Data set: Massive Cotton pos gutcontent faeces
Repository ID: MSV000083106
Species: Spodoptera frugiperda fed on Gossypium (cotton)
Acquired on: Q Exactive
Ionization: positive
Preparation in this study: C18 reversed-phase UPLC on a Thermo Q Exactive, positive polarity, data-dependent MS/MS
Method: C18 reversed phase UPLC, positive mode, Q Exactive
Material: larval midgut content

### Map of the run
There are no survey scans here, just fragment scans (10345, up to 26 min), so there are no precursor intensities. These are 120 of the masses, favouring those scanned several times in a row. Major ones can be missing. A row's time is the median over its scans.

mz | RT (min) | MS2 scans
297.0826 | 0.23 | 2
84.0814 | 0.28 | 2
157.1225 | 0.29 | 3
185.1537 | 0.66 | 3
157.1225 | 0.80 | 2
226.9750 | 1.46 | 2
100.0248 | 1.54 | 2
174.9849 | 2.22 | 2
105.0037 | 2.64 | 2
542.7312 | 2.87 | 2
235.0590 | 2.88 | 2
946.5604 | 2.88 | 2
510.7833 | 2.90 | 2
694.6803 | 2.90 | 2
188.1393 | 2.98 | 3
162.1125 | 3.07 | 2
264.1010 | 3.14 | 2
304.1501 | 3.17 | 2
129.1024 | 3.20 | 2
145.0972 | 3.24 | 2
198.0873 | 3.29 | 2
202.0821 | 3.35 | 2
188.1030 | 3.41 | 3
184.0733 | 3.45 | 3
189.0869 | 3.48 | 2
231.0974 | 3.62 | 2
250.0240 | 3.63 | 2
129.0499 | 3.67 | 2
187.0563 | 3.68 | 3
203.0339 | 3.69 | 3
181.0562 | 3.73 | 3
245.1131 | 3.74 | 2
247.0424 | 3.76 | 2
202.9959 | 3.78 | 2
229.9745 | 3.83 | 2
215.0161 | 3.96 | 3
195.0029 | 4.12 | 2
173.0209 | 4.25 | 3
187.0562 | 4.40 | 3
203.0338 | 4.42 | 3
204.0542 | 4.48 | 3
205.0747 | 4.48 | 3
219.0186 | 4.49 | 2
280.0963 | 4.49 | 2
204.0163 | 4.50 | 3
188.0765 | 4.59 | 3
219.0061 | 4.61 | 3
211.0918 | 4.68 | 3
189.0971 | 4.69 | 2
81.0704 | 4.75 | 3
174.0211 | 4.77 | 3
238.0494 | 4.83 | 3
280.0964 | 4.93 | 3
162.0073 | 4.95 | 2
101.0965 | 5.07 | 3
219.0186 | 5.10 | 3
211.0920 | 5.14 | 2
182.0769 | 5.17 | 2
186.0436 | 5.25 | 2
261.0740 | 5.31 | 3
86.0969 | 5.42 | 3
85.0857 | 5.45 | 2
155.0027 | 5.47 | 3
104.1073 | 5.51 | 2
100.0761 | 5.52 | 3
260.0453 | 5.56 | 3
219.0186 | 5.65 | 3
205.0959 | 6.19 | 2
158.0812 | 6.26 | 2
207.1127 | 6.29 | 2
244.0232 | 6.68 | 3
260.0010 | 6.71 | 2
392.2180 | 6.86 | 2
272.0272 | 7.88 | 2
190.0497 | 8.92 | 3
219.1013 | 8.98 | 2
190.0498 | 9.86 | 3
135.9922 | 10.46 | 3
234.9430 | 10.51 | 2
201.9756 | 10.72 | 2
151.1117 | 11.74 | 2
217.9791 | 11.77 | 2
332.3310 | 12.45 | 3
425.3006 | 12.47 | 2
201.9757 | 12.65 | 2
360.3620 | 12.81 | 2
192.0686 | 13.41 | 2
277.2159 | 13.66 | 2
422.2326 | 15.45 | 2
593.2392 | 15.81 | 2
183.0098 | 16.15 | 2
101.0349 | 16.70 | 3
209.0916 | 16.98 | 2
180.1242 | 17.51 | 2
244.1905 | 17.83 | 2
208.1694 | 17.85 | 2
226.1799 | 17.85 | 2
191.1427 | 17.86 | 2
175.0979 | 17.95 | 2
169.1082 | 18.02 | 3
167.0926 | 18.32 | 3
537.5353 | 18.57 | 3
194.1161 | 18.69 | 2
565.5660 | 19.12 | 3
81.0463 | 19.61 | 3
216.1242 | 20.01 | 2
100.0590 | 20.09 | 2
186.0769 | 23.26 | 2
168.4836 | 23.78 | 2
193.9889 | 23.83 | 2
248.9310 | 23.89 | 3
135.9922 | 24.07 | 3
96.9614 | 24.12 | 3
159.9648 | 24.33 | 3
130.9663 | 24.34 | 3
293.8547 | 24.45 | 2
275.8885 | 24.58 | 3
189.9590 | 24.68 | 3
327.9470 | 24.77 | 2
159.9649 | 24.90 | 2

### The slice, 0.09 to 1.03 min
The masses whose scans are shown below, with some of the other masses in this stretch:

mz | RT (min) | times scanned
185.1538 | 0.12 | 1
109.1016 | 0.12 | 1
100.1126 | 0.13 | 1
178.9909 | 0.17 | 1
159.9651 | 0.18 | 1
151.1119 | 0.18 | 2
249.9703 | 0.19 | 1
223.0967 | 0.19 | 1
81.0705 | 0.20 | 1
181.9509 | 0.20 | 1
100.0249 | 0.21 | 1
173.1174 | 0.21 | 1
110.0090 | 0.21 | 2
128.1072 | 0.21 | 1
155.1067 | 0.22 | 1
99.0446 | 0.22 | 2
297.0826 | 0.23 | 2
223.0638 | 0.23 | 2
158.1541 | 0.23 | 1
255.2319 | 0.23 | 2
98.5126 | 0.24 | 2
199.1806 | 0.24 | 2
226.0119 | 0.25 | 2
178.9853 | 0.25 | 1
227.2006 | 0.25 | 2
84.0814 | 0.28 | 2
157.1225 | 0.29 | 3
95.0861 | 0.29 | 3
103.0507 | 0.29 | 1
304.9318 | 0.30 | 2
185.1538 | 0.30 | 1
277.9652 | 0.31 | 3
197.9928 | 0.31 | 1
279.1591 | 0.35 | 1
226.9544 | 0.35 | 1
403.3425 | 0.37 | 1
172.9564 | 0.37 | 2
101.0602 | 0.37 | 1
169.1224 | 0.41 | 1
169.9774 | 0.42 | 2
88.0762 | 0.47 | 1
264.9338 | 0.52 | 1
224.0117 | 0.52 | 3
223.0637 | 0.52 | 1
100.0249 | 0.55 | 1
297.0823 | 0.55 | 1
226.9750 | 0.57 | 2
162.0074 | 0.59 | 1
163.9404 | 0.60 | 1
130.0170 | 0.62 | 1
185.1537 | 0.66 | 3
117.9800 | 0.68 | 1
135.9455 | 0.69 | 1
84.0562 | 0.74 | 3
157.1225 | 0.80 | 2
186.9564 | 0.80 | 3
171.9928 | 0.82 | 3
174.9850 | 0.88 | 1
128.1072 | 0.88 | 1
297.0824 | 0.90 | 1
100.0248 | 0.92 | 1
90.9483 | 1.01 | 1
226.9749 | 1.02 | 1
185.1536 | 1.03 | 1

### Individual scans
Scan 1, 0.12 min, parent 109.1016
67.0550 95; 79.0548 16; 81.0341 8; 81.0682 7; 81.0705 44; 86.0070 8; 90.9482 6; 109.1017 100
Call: Ion formula C8H13+; adduct and structure open. Confidence 1.00.
Peak formulas, by exact mass:
- 67.0550 C5H7+ loss of C3H6
- 79.0548 C6H7+ loss of C2H6
- 81.0705 C6H9+ loss of C2H4
- 109.1017 precursor
Structure candidates for C8H12 [M+H]+, most likely first:
- 4-Vinylcyclohexene, C=CC1CC=CCC1 0.09
- something else 0.91

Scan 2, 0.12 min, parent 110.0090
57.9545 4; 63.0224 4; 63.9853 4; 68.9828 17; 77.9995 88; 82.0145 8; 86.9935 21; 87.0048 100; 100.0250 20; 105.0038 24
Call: Reads as magnesium adduct ion (MgC3H4NO2+). Confidence 0.76.

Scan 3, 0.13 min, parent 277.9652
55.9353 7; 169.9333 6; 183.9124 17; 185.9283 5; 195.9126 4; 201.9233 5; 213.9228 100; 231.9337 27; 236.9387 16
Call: Likely inorganic or metal-containing ion. Confidence 0.80.

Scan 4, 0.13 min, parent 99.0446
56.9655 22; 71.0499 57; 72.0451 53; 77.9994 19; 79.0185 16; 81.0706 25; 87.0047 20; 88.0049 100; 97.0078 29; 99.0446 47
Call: Mass differences fit CO to 71.0499. Fragments with one fitting formula: 71.0499 C4H7O+.

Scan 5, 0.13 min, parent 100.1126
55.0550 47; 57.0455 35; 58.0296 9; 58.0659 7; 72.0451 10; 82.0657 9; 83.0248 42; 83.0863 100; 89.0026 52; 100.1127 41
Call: Mass differences fit NH3 to 83.0863, C2H7N to 55.0550. Fragments with one fitting formula: 83.0863 C6H11+, 58.0659 C3H8N+, 55.0550 C4H7+.

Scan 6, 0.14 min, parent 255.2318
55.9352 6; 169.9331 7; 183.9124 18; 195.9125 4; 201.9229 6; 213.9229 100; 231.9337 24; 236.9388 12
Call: Ion formula C16H31O2+; adduct and structure open. This scan alone may not settle the call. Some main peaks are unassigned, so the spectrum may be mixed.

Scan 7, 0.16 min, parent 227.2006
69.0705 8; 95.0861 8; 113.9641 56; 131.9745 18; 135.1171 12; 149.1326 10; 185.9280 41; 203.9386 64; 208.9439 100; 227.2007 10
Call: Ion formula C14H27O2+; adduct and structure open. This scan alone may not settle the call. Some main peaks are unassigned, so the spectrum may be mixed.

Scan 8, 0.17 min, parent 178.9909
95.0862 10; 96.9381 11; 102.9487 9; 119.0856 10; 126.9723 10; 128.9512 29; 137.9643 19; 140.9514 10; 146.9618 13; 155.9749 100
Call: Likely inorganic or metal-containing ion. Confidence 0.80.

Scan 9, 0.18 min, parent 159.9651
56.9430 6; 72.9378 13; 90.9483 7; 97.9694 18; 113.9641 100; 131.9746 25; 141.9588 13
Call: Likely inorganic or metal-containing ion. Confidence 0.80.

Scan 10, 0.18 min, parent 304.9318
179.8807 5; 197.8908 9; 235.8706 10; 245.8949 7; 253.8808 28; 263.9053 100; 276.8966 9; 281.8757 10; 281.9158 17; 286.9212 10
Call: Likely inorganic or metal-containing ion. Confidence 0.80.

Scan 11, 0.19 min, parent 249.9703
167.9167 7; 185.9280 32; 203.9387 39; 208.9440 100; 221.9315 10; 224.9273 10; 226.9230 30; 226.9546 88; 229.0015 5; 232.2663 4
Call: Likely inorganic or metal-containing ion. Confidence 0.80.

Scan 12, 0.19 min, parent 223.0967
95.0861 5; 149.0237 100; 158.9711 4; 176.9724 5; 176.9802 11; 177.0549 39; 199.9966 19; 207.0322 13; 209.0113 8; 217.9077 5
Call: Tentatively Diethyl phthalate, CCOC(=O)c1ccccc1C(=O)OCC (C12H14O4, [M+H]+). Confidence 0.55. Likely class: Benzene and substituted derivatives.
Peak formulas, by exact mass:
- 95.0861 C7H11+ loss of C5H4O4
- 149.0237 C8H5O3+ loss of C4H10O
- 177.0549 C10H9O3+ loss of C2H6O
Structure candidates for C12H14O4 [M+H]+, most likely first:
- Diethyl phthalate, CCOC(=O)c1ccccc1C(=O)OCC 0.55
- something else 0.45

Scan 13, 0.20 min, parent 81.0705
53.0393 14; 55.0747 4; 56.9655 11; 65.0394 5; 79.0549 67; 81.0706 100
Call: Mass differences fit C2H4 to 53.0393. Fragments with one fitting formula: 79.0549 C6H7+, 65.0394 C5H5+, 53.0393 C4H5+.

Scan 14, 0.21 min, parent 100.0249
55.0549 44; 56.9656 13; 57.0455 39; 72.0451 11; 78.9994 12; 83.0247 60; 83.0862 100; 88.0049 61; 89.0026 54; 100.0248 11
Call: No confident match or formula.

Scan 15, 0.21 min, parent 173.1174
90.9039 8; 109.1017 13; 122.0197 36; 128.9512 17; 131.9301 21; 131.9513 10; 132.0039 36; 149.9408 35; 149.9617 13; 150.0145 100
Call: Ion formula C9H17O3+; adduct and structure open. This scan alone may not settle the call. Some main peaks are unassigned, so the spectrum may be mixed.

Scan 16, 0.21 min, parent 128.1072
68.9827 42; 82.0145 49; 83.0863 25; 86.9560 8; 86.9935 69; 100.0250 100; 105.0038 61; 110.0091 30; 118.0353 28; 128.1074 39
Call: Best ion formula, uncertain: C7H14NO+. This spectrum alone may not be enough to confirm it. Some main peaks are unassigned, so the spectrum may be mixed.

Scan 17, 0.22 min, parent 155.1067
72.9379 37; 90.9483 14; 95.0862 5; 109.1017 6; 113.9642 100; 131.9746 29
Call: C9H15O2+; most likely C9H14O2 as [M+H]+. No structure assigned. Some main peaks are unassigned, so the spectrum may be mixed.

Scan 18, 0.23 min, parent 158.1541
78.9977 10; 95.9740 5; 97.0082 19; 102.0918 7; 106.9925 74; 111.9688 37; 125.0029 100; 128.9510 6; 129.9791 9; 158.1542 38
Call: Best ion formula, uncertain: C9H20NO+. This spectrum alone may not be enough to confirm it. Some main peaks are unassigned, so the spectrum may be mixed.

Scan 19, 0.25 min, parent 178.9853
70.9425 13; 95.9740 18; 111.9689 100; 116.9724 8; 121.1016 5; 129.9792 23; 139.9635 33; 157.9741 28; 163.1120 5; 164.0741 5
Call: Likely inorganic or metal-containing ion. Confidence 0.80.

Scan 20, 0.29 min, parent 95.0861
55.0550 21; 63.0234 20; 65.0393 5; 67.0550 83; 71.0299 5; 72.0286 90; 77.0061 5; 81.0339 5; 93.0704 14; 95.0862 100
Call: Best ion formula, uncertain: C7H11+.

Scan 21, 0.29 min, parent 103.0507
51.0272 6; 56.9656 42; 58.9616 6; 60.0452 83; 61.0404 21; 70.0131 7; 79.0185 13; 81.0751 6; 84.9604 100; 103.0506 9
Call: Mass differences fit C2H2O to 61.0404, HNCO to 60.0452. Fragments with one fitting formula: 60.0452 C2H6NO+.

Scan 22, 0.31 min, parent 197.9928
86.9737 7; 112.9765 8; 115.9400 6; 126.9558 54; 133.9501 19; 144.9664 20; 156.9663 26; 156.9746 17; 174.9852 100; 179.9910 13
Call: Likely inorganic or metal-containing ion. Confidence 0.80.

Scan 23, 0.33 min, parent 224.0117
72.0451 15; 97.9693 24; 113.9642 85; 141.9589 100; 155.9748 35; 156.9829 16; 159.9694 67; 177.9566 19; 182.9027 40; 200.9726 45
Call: Likely inorganic or metal-containing ion. Confidence 0.80.

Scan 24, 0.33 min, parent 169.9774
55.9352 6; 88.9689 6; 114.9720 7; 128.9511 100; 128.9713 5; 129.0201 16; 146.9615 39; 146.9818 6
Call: Likely inorganic or metal-containing ion. Confidence 0.80.

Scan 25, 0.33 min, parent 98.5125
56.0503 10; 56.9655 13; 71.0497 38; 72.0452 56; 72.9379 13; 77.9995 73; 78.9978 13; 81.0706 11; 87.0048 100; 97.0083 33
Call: No confident match or formula.

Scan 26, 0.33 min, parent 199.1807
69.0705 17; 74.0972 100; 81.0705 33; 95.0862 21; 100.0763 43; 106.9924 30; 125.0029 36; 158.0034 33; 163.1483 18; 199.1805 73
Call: C11H23N2O+; most likely C11H22N2O as [M+H]+. No structure assigned. Confidence 0.79.
Peak formulas, by exact mass:
- 69.0705 C5H9+ loss of C6H14N2O
- 74.0972 C4H12N+ loss of C7H11NO
- 81.0705 C6H9+ loss of C5H14N2O
- 95.0862 C7H11+ loss of C4H12N2O
- 100.0763 C5H10NO+ loss of C6H13N
- 199.1805 precursor
Structure candidates for C11H22N2O [M+H]+, most likely first:
- 3-cyclohexyl-1,1-diethylurea, CCN(CC)C(=O)NC1CCCCC1 0.35
- something else 0.65

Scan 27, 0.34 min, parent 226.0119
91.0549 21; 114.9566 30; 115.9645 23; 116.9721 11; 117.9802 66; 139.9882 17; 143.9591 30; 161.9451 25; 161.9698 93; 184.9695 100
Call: Likely inorganic or metal-containing ion. Confidence 0.80.

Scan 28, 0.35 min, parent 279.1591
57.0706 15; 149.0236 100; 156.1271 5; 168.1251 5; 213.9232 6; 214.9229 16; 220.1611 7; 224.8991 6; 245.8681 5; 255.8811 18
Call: C16H23O4+; most likely C16H22O4 as [M+H]+. No structure assigned. Confidence 0.90. Likely class: Benzene and substituted derivatives.
Peak formulas, by exact mass:
- 57.0706 C4H9+
- 149.0236 C8H5O3+ loss of C8H18O

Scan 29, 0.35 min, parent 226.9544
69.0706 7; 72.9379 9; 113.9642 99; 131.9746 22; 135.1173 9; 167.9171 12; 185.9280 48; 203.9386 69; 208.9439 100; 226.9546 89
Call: Likely salt cluster ion. Confidence 0.80.

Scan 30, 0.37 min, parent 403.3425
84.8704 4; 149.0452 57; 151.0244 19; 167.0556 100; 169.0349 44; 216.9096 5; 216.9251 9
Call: Likely siloxane background ion. Confidence 0.95.

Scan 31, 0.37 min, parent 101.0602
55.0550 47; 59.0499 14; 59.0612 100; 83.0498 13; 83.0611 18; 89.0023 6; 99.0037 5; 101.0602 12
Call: Mass differences fit H2O to 83.0498, C2H2O to 59.0499, CH2O2 to 55.0550. Fragments with one fitting formula: 83.0498 C5H7O+, 59.0612 C2H7N2+, 59.0499 C3H7O+, 55.0550 C4H7+.

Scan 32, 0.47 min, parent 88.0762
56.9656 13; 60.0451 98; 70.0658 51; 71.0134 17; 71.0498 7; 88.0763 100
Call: C4H10NO+; most likely C4H9NO as [M+H]+. No structure assigned. Confidence 0.91.
Peak formulas, by exact mass:
- 60.0451 C2H6NO+ loss of C2H4
- 70.0658 C4H8N+ loss of H2O
- 71.0498 C4H7O+ loss of NH3
- 88.0763 precursor
Structure candidates for C4H9NO [M+H]+, most likely first:
- N-ethylacetamide, CCNC(C)=O 0.43
- 3-methylazetidin-2-ol, CC1CNC1O 0.06
- 1-methylazetidin-2-ol, CN1CCC1O 0.06
- 2-methylazetidin-2-ol, CC1(O)CCN1 0.04
- something else 0.41

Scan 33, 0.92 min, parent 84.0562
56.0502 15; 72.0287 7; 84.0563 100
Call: Best ion formula, uncertain: C3H6N3+.

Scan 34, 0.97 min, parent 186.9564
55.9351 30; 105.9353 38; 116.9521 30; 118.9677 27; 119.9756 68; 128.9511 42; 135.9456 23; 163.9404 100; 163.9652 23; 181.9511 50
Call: Likely inorganic or metal-containing ion. Confidence 0.80.

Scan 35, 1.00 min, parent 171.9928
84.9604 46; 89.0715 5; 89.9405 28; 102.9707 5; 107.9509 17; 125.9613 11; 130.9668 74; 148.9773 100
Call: Likely inorganic or metal-containing ion. Confidence 0.80.

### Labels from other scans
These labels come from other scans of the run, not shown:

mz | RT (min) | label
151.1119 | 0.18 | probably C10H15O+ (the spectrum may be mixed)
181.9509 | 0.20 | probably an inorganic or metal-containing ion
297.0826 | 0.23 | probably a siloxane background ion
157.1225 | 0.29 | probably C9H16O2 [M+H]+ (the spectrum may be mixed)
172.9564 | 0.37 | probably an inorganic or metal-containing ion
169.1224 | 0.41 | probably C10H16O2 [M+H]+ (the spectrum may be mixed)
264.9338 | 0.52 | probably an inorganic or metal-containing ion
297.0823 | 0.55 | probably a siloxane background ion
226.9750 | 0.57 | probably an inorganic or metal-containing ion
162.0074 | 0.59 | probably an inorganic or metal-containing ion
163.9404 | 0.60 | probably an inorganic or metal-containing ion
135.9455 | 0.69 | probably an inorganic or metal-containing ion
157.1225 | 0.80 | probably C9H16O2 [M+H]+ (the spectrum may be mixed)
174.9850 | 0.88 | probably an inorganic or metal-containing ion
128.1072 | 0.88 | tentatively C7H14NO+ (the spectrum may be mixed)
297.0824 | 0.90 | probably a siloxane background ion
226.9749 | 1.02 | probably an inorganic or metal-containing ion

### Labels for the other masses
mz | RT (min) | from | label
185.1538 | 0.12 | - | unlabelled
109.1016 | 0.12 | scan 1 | C8H13+
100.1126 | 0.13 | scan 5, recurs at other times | unlabelled (perhaps background, or a peak's tail)
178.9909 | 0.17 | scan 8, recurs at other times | probably an inorganic or metal-containing ion (perhaps background, or a peak's tail)
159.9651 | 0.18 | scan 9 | probably an inorganic or metal-containing ion
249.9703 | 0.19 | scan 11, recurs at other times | probably an inorganic or metal-containing ion (perhaps background, or a peak's tail)
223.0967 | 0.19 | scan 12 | tentatively Diethyl phthalate, C12H14O4 [M+H]+, usually a lab contaminant
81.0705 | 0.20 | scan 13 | unlabelled
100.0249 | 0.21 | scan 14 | unlabelled
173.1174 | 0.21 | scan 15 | probably C9H17O3+ (the spectrum may be mixed)
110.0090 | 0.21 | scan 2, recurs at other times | probably a magnesium adduct ion (perhaps background, or a peak's tail)
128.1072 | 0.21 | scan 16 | tentatively C7H14NO+ (the spectrum may be mixed)
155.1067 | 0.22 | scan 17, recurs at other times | probably C9H14O2 [M+H]+ (the spectrum may be mixed) (perhaps background, or a peak's tail)
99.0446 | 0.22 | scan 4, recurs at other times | unlabelled (perhaps background, or a peak's tail)
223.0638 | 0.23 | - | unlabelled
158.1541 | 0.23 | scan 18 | tentatively C9H20NO+ (the spectrum may be mixed)
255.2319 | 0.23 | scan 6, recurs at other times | probably C16H31O2+ (the spectrum may be mixed) (perhaps background, or a peak's tail)
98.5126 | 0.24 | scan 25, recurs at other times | unlabelled (perhaps background, or a peak's tail)
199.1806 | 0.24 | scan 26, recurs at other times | probably C11H22N2O [M+H]+ (perhaps background, or a peak's tail)
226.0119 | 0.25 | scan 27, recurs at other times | probably an inorganic or metal-containing ion (perhaps background, or a peak's tail)
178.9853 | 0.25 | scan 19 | probably an inorganic or metal-containing ion
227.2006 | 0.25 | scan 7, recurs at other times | probably C14H27O2+ (the spectrum may be mixed) (perhaps background, or a peak's tail)
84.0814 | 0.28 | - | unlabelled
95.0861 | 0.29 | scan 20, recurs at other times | tentatively C7H11+ (perhaps background, or a peak's tail)
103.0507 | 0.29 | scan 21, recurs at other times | unlabelled (perhaps background, or a peak's tail)
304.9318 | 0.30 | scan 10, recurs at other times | probably an inorganic or metal-containing ion (perhaps background, or a peak's tail)
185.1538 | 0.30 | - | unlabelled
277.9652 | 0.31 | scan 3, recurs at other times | probably an inorganic or metal-containing ion (perhaps background, or a peak's tail)
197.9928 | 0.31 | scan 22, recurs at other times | probably an inorganic or metal-containing ion (perhaps background, or a peak's tail)
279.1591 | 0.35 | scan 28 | probably C16H22O4 [M+H]+
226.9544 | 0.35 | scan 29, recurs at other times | probably a salt cluster ion (perhaps background, or a peak's tail)
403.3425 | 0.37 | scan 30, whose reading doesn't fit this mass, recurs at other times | unlabelled (perhaps background, or a peak's tail)
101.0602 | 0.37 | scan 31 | unlabelled
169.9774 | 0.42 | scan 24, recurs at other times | probably an inorganic or metal-containing ion (perhaps background, or a peak's tail)
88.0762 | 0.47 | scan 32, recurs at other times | probably C4H9NO [M+H]+ (perhaps background, or a peak's tail)
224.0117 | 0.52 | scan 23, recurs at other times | probably an inorganic or metal-containing ion (perhaps background, or a peak's tail)
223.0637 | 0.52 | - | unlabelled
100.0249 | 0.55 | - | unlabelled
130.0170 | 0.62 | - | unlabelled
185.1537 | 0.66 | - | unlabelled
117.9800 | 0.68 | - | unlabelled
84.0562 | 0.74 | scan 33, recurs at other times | tentatively C3H6N3+ (perhaps background, or a peak's tail)
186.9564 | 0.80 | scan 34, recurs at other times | probably an inorganic or metal-containing ion (perhaps background, or a peak's tail)
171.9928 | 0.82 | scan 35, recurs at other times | probably an inorganic or metal-containing ion (perhaps background, or a peak's tail)
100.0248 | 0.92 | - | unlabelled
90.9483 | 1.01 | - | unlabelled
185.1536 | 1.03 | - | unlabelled